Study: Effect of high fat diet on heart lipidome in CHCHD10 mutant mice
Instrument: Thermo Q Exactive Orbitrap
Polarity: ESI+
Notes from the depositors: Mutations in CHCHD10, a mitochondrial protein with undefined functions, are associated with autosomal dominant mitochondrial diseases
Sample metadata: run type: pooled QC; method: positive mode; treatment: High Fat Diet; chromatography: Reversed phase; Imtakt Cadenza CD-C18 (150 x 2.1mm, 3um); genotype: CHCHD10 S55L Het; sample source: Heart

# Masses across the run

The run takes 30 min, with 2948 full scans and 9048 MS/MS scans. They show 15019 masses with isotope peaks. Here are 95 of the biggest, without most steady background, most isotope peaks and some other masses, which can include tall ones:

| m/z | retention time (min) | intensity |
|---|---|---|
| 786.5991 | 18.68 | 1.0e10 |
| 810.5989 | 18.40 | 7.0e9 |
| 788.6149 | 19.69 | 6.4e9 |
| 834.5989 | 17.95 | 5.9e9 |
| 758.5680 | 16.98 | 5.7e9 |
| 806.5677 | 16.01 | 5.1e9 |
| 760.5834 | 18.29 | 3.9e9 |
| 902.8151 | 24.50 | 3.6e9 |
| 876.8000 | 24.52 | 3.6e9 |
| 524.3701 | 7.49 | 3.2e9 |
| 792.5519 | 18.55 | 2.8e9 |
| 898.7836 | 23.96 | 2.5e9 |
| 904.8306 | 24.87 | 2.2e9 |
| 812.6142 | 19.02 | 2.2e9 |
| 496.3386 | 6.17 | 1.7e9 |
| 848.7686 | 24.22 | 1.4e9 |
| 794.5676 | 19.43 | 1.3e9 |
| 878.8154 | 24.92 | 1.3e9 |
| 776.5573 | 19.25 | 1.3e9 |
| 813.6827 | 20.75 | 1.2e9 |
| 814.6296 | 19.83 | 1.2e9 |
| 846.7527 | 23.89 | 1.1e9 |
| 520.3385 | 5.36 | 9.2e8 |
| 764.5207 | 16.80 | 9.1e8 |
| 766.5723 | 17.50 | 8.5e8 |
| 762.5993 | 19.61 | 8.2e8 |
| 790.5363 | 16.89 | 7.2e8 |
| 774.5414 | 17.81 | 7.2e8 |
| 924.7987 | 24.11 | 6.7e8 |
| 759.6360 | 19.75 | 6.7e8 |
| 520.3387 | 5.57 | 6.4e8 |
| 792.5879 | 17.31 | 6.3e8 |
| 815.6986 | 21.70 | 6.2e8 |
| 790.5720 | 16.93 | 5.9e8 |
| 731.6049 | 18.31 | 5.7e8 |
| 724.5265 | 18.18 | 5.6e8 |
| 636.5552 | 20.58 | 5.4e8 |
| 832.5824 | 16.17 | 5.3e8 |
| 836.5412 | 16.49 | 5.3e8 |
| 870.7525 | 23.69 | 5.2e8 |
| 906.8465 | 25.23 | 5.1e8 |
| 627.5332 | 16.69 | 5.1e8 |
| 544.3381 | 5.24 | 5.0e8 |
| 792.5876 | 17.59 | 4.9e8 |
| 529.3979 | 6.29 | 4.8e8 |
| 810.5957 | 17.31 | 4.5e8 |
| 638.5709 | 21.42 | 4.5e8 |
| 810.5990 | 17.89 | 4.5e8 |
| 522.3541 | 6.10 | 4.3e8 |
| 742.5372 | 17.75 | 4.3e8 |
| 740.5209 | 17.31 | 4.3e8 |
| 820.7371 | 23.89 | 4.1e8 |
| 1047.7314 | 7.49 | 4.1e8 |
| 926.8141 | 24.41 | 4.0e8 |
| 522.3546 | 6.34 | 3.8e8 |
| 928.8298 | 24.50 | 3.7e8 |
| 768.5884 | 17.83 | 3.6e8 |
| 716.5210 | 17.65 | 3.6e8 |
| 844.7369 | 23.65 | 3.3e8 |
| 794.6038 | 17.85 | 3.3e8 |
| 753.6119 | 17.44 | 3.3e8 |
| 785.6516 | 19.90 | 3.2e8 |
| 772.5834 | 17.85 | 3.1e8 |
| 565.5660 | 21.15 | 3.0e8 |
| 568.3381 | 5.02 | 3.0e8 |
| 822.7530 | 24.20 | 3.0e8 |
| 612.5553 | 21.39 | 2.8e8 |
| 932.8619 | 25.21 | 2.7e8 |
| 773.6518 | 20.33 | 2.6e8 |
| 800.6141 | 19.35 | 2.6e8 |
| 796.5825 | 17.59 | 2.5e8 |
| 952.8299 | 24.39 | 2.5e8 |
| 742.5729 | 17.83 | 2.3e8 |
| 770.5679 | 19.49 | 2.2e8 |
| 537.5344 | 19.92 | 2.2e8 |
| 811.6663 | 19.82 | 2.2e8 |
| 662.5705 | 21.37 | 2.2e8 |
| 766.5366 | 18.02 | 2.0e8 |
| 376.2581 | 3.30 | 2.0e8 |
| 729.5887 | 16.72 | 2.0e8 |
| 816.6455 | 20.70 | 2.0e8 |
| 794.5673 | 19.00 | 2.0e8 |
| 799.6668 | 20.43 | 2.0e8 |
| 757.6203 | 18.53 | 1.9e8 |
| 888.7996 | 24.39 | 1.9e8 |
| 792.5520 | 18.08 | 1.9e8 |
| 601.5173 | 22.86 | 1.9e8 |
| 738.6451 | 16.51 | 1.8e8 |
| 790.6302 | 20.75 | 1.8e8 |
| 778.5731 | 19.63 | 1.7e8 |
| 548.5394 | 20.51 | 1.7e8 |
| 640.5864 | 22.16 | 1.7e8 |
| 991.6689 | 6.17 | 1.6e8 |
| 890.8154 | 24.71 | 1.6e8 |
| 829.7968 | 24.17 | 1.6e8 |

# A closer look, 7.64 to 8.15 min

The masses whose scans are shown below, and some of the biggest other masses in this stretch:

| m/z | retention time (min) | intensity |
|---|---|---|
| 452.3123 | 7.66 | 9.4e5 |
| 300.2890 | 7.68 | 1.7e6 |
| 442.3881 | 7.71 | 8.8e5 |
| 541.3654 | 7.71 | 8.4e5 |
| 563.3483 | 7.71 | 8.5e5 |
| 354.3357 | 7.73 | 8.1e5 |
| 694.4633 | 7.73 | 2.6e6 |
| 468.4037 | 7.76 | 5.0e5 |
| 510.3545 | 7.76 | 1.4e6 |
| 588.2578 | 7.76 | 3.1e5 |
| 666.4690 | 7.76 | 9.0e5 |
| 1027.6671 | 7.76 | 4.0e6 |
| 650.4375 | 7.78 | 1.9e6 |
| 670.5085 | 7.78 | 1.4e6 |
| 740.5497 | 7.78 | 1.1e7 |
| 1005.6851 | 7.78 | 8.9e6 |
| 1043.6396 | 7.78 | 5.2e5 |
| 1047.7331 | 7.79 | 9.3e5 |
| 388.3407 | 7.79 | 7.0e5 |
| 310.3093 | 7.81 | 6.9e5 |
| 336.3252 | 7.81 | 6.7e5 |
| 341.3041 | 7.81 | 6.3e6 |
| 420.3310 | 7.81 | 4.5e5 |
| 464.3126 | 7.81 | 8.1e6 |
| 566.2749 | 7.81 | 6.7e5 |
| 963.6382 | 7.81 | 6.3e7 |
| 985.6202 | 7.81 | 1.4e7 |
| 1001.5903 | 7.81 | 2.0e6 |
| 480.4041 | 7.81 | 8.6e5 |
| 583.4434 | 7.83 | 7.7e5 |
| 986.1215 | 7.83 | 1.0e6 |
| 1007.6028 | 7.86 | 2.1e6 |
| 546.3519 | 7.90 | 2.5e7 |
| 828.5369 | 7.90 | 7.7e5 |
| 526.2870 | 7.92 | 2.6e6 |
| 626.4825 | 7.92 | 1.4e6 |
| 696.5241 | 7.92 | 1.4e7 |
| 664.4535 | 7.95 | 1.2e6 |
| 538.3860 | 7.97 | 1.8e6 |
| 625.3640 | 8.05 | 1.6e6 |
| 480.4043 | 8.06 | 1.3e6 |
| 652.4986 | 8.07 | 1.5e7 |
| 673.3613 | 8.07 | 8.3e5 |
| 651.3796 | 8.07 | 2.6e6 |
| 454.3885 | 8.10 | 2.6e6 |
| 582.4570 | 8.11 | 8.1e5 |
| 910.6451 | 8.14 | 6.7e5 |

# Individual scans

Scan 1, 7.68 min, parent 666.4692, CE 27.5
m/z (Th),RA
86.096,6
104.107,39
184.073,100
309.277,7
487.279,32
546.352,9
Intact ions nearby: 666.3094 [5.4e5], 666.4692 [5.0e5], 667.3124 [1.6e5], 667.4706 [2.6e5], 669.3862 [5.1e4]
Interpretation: Fragment formulas: 309.277 C20H37O2+, 104.107 C5H14NO+. Composition C34H69NO9P+; not identified further. Class: Glycerophospholipids.

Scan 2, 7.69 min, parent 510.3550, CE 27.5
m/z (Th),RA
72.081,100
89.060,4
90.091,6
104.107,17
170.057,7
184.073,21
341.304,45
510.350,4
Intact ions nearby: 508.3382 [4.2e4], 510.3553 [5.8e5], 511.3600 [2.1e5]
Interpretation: Assigned product ions: 341.304 C21H41O3+, 170.057 C4H13NO4P+, 104.107 C5H14NO+, 72.081 C4H10N+. C25H53NO7P+; most likely C25H52NO7P as [M+H]+. No structure assigned. Class: Glycerophospholipids.
Ranked candidates for C25H52NO7P [M+H]+:
CCCCCCCCCCCCCCCCCC(=O)OCC(O)COP(=O)(O)OCCN(C)C (46%)
CCCCCCCCCCCCCCCCCC(=O)OC(CO)COP(=O)(O)OCCN(C)C (3%)
not listed (51%)

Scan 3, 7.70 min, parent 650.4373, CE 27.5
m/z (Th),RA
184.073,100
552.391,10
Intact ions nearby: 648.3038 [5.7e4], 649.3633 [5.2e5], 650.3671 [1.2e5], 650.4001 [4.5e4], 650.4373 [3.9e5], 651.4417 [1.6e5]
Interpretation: Composition C33H65NO9P+; not identified further. Class: Glycerophospholipids.

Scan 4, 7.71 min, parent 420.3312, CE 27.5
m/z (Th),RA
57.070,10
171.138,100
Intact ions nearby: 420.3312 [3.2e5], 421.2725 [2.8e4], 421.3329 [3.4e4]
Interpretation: Assigned product ions: 171.138 C10H19O2+, 57.070 C4H9+. C22H46NO6+; most likely C22H42O6 as [M+NH4]+. No structure assigned.

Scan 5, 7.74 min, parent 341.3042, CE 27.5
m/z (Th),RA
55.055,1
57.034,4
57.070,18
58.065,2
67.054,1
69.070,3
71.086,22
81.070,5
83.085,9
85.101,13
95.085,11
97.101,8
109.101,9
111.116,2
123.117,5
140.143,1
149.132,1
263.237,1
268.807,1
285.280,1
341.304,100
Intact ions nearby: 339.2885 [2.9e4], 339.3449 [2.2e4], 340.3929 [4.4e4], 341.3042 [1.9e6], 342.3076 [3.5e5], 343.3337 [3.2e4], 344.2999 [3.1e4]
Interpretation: Assigned product ions: 71.086 C5H11+, 57.070 C4H9+. Composition C21H41O3+; not identified further. Class: Glycerolipids.

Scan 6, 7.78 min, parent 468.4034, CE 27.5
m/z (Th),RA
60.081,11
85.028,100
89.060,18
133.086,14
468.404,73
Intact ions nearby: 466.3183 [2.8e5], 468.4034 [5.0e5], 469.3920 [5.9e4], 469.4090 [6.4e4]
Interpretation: Fragments: 85.028 C4H5O2+, 60.081 C3H10N+. Tentatively the lipid CAR 21:1 (C28H53NO4, [M+H]+).

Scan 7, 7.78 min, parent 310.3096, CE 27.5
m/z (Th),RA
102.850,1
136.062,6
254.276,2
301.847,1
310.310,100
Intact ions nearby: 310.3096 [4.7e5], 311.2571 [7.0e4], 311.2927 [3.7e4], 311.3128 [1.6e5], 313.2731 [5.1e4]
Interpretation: Tentative composition C20H40NO+.

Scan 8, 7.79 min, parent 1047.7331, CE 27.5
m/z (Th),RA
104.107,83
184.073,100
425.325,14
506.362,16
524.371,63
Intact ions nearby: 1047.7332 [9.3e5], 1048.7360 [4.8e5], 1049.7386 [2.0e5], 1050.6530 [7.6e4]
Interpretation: Fragments: 506.362 C33H48NO3+, 425.325 C25H45O5+, 104.107 C5H14NO+. Composition C52H109N2O14P2+; not identified further. Class: Glycerophospholipids.

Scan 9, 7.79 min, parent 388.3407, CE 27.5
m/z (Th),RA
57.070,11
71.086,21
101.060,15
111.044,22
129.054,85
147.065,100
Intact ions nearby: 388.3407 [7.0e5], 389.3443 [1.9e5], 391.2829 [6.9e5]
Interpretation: Composition C22H46NO4+; not identified further. Class: Fatty Acyls.

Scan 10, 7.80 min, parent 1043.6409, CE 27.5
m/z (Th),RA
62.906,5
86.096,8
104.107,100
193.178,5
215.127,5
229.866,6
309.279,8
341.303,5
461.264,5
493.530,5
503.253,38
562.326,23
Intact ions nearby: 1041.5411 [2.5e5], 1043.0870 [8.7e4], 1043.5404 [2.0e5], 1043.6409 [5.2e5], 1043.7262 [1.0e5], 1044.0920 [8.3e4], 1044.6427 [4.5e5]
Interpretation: Fragments with one fitting formula: 104.107 C5H14NO+, 86.096 C5H12N+.

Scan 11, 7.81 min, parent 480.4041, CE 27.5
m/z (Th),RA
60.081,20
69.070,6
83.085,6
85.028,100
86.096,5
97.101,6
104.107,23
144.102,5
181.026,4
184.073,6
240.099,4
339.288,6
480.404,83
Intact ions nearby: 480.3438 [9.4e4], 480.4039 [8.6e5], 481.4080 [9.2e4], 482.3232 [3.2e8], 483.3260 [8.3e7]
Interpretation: Fragments: 97.101 C7H13+, 85.028 C4H5O2+, 83.085 C6H11+, 60.081 C3H10N+. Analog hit: CAR 18:2 | [M+H]+ | delta +56.0626 | +C4H8. So [M+H]+ of C29H53NO4. Suggests C4H8 more (longer chain). Treat the relationship as a lead only.

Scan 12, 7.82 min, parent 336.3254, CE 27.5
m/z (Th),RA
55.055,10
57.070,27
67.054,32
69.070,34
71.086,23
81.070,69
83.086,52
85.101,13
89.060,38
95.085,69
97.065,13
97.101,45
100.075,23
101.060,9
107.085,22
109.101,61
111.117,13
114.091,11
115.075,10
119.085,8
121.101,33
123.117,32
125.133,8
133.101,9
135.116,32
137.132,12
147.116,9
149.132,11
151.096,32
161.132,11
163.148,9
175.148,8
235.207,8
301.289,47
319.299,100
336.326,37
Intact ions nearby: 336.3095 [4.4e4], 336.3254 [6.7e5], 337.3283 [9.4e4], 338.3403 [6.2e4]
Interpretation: Fragments: 319.299 C22H39O+, 109.101 C8H13+, 95.085 C7H11+, 81.070 C6H9+. Tentatively the lipid FA 22:2 amide (C22H41NO, [M+H]+).

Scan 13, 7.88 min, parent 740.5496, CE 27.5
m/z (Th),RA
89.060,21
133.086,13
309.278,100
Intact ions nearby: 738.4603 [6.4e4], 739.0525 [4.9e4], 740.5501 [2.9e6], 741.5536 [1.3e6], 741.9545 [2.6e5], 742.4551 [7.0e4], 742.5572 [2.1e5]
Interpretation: Peaks explained: 309.278 C20H37O2+, 133.086 C6H13O3+, 89.060 C4H9O2+. Composition C38H78NO12+; not identified further. Class: Fatty Acyls.

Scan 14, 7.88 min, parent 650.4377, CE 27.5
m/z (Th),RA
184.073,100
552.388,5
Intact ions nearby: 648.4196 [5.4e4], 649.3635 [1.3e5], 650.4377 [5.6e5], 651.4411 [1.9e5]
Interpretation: Composition C33H65NO9P+; not identified further. Class: Glycerophospholipids.

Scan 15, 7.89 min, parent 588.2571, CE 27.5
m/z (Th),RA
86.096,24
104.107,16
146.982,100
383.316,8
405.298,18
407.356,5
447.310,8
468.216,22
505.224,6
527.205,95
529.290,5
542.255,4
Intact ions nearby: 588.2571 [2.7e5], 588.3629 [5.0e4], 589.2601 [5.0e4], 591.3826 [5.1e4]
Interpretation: Fragments with one fitting formula: 104.107 C5H14NO+, 86.096 C5H12N+.

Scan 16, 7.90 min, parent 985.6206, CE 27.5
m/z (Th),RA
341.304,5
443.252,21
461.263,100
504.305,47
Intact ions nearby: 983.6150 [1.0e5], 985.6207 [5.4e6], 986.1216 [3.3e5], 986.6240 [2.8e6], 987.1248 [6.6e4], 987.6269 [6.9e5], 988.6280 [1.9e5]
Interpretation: Composition C46H96N2NaO14P2+; not identified further. Class: Glycerophospholipids.

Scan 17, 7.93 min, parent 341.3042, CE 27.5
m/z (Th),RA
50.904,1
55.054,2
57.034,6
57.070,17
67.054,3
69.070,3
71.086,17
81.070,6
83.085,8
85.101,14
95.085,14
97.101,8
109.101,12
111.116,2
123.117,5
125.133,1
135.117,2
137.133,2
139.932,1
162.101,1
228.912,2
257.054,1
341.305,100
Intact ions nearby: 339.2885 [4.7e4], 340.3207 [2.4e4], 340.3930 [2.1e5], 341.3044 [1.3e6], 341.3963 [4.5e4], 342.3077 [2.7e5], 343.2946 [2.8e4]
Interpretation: Assigned product ions: 71.086 C5H11+, 57.070 C4H9+. Composition C21H41O3+; not identified further. Class: Glycerolipids.

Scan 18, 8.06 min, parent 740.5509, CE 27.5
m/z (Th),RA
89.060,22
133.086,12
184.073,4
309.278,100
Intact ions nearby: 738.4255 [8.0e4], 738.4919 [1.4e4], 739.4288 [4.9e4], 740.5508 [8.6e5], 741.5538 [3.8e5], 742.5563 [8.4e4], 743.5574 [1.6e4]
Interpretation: Peaks explained: 309.278 C20H37O2+, 133.086 C6H13O3+, 89.060 C4H9O2+. C38H78NO12+; most likely C38H74O12 as [M+NH4]+. No structure assigned. Class: Fatty Acyls.
Ranked candidates for C38H74O12 [M+NH4]+:
CCCCCCCCC=CCCCCCCCC(=O)OCCOCCOCCOCCOCCOCCOCCOCCOCCOCCO (in silico) (22%)
not listed (78%)

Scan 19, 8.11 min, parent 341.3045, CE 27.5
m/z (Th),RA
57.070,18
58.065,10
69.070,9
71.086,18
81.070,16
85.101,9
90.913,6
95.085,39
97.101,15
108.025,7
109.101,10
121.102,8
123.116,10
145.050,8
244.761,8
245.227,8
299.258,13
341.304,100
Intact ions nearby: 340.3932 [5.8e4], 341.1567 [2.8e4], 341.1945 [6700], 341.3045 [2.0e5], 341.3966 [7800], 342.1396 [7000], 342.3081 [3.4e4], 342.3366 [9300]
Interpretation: Composition C21H41O3+; not identified further.

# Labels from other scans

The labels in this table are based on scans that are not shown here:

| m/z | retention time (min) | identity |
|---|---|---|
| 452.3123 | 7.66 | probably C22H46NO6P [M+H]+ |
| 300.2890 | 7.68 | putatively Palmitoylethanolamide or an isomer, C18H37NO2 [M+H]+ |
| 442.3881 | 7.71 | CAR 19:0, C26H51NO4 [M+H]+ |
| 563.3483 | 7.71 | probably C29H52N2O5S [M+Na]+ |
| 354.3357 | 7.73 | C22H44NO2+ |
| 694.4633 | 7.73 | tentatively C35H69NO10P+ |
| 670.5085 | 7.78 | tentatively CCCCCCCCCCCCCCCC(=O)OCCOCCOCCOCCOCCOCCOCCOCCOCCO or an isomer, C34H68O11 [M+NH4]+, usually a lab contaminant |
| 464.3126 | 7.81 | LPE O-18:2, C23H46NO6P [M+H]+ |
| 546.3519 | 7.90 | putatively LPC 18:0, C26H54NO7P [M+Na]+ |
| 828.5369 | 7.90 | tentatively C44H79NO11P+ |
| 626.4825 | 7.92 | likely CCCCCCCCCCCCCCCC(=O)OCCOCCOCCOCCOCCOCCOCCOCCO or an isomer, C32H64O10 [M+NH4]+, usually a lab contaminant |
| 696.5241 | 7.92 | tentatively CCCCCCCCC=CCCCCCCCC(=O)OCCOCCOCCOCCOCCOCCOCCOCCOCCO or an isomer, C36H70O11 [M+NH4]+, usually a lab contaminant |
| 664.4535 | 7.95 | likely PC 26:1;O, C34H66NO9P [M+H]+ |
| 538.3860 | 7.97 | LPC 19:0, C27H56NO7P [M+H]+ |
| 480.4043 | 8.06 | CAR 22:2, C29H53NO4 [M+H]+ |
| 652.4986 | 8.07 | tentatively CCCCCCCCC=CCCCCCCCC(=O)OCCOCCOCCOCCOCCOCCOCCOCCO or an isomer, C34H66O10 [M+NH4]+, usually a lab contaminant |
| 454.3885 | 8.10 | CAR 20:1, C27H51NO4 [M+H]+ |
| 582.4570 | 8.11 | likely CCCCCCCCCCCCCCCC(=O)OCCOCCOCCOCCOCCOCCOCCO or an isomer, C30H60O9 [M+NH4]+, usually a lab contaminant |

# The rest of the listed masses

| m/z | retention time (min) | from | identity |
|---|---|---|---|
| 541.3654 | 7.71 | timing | probably [M+H]+ of the molecule that gives 563.3483 (C29H52N2O5S) |
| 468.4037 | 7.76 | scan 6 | tentatively CAR 21:1, C28H53NO4 [M+H]+ |
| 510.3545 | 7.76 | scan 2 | probably C25H52NO7P [M+H]+ |
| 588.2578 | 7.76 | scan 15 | unassigned |
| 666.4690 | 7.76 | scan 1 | C34H69NO9P+ |
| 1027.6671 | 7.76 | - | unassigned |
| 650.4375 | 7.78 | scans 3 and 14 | C33H65NO9P+ |
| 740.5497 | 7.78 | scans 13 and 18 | probably C38H74O12 [M+NH4]+, in a PEG-type series, so probably a contaminant |
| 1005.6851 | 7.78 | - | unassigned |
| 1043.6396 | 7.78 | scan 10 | unassigned |
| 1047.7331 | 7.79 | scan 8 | C52H109N2O14P2+ |
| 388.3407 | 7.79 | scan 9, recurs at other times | C22H46NO4+ (perhaps background, or a peak's tail) |
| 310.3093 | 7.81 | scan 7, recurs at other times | tentatively C20H40NO+ (perhaps background, or a peak's tail) |
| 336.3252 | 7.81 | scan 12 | tentatively FA 22:2 amide, C22H41NO [M+H]+, usually a lab contaminant |
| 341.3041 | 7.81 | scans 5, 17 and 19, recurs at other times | C21H41O3+ (perhaps background, or a peak's tail) |
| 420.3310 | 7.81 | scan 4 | probably C22H42O6 [M+NH4]+ |
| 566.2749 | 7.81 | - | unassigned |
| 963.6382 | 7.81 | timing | probably [M+H]+ of the molecule that gives 985.6202 (C46H96N2O14P2) |
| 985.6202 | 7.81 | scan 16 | C46H96N2NaO14P2+, which with 963.6382, 1001.5903 and 1007.6028 fits [M+Na]+ of C46H96N2O14P2 |
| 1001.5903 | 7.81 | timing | probably [M+K]+ of the molecule that gives 985.6202 (C46H96N2O14P2) |
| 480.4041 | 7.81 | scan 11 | probably C29H53NO4 [M+H]+ |
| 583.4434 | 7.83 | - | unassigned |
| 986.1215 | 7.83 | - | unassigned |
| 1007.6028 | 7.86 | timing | probably [M+2Na-H]+ of the molecule that gives 985.6202 (C46H96N2O14P2) |
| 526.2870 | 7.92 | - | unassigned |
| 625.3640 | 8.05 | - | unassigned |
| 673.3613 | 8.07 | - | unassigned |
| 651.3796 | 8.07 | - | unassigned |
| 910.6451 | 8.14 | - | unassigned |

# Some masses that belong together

- At 7.71 min, 2 masses probably come from one molecule, C29H52N2O5S: 563.3483 [M+Na]+ and 541.3654 [M+H]+.
- At 7.81 min, 4 masses probably come from one molecule, C46H96N2O14P2: 985.6202 [M+Na]+, 963.6382 [M+H]+, 1001.5903 [M+K]+ and 1007.6028 [M+2Na-H]+.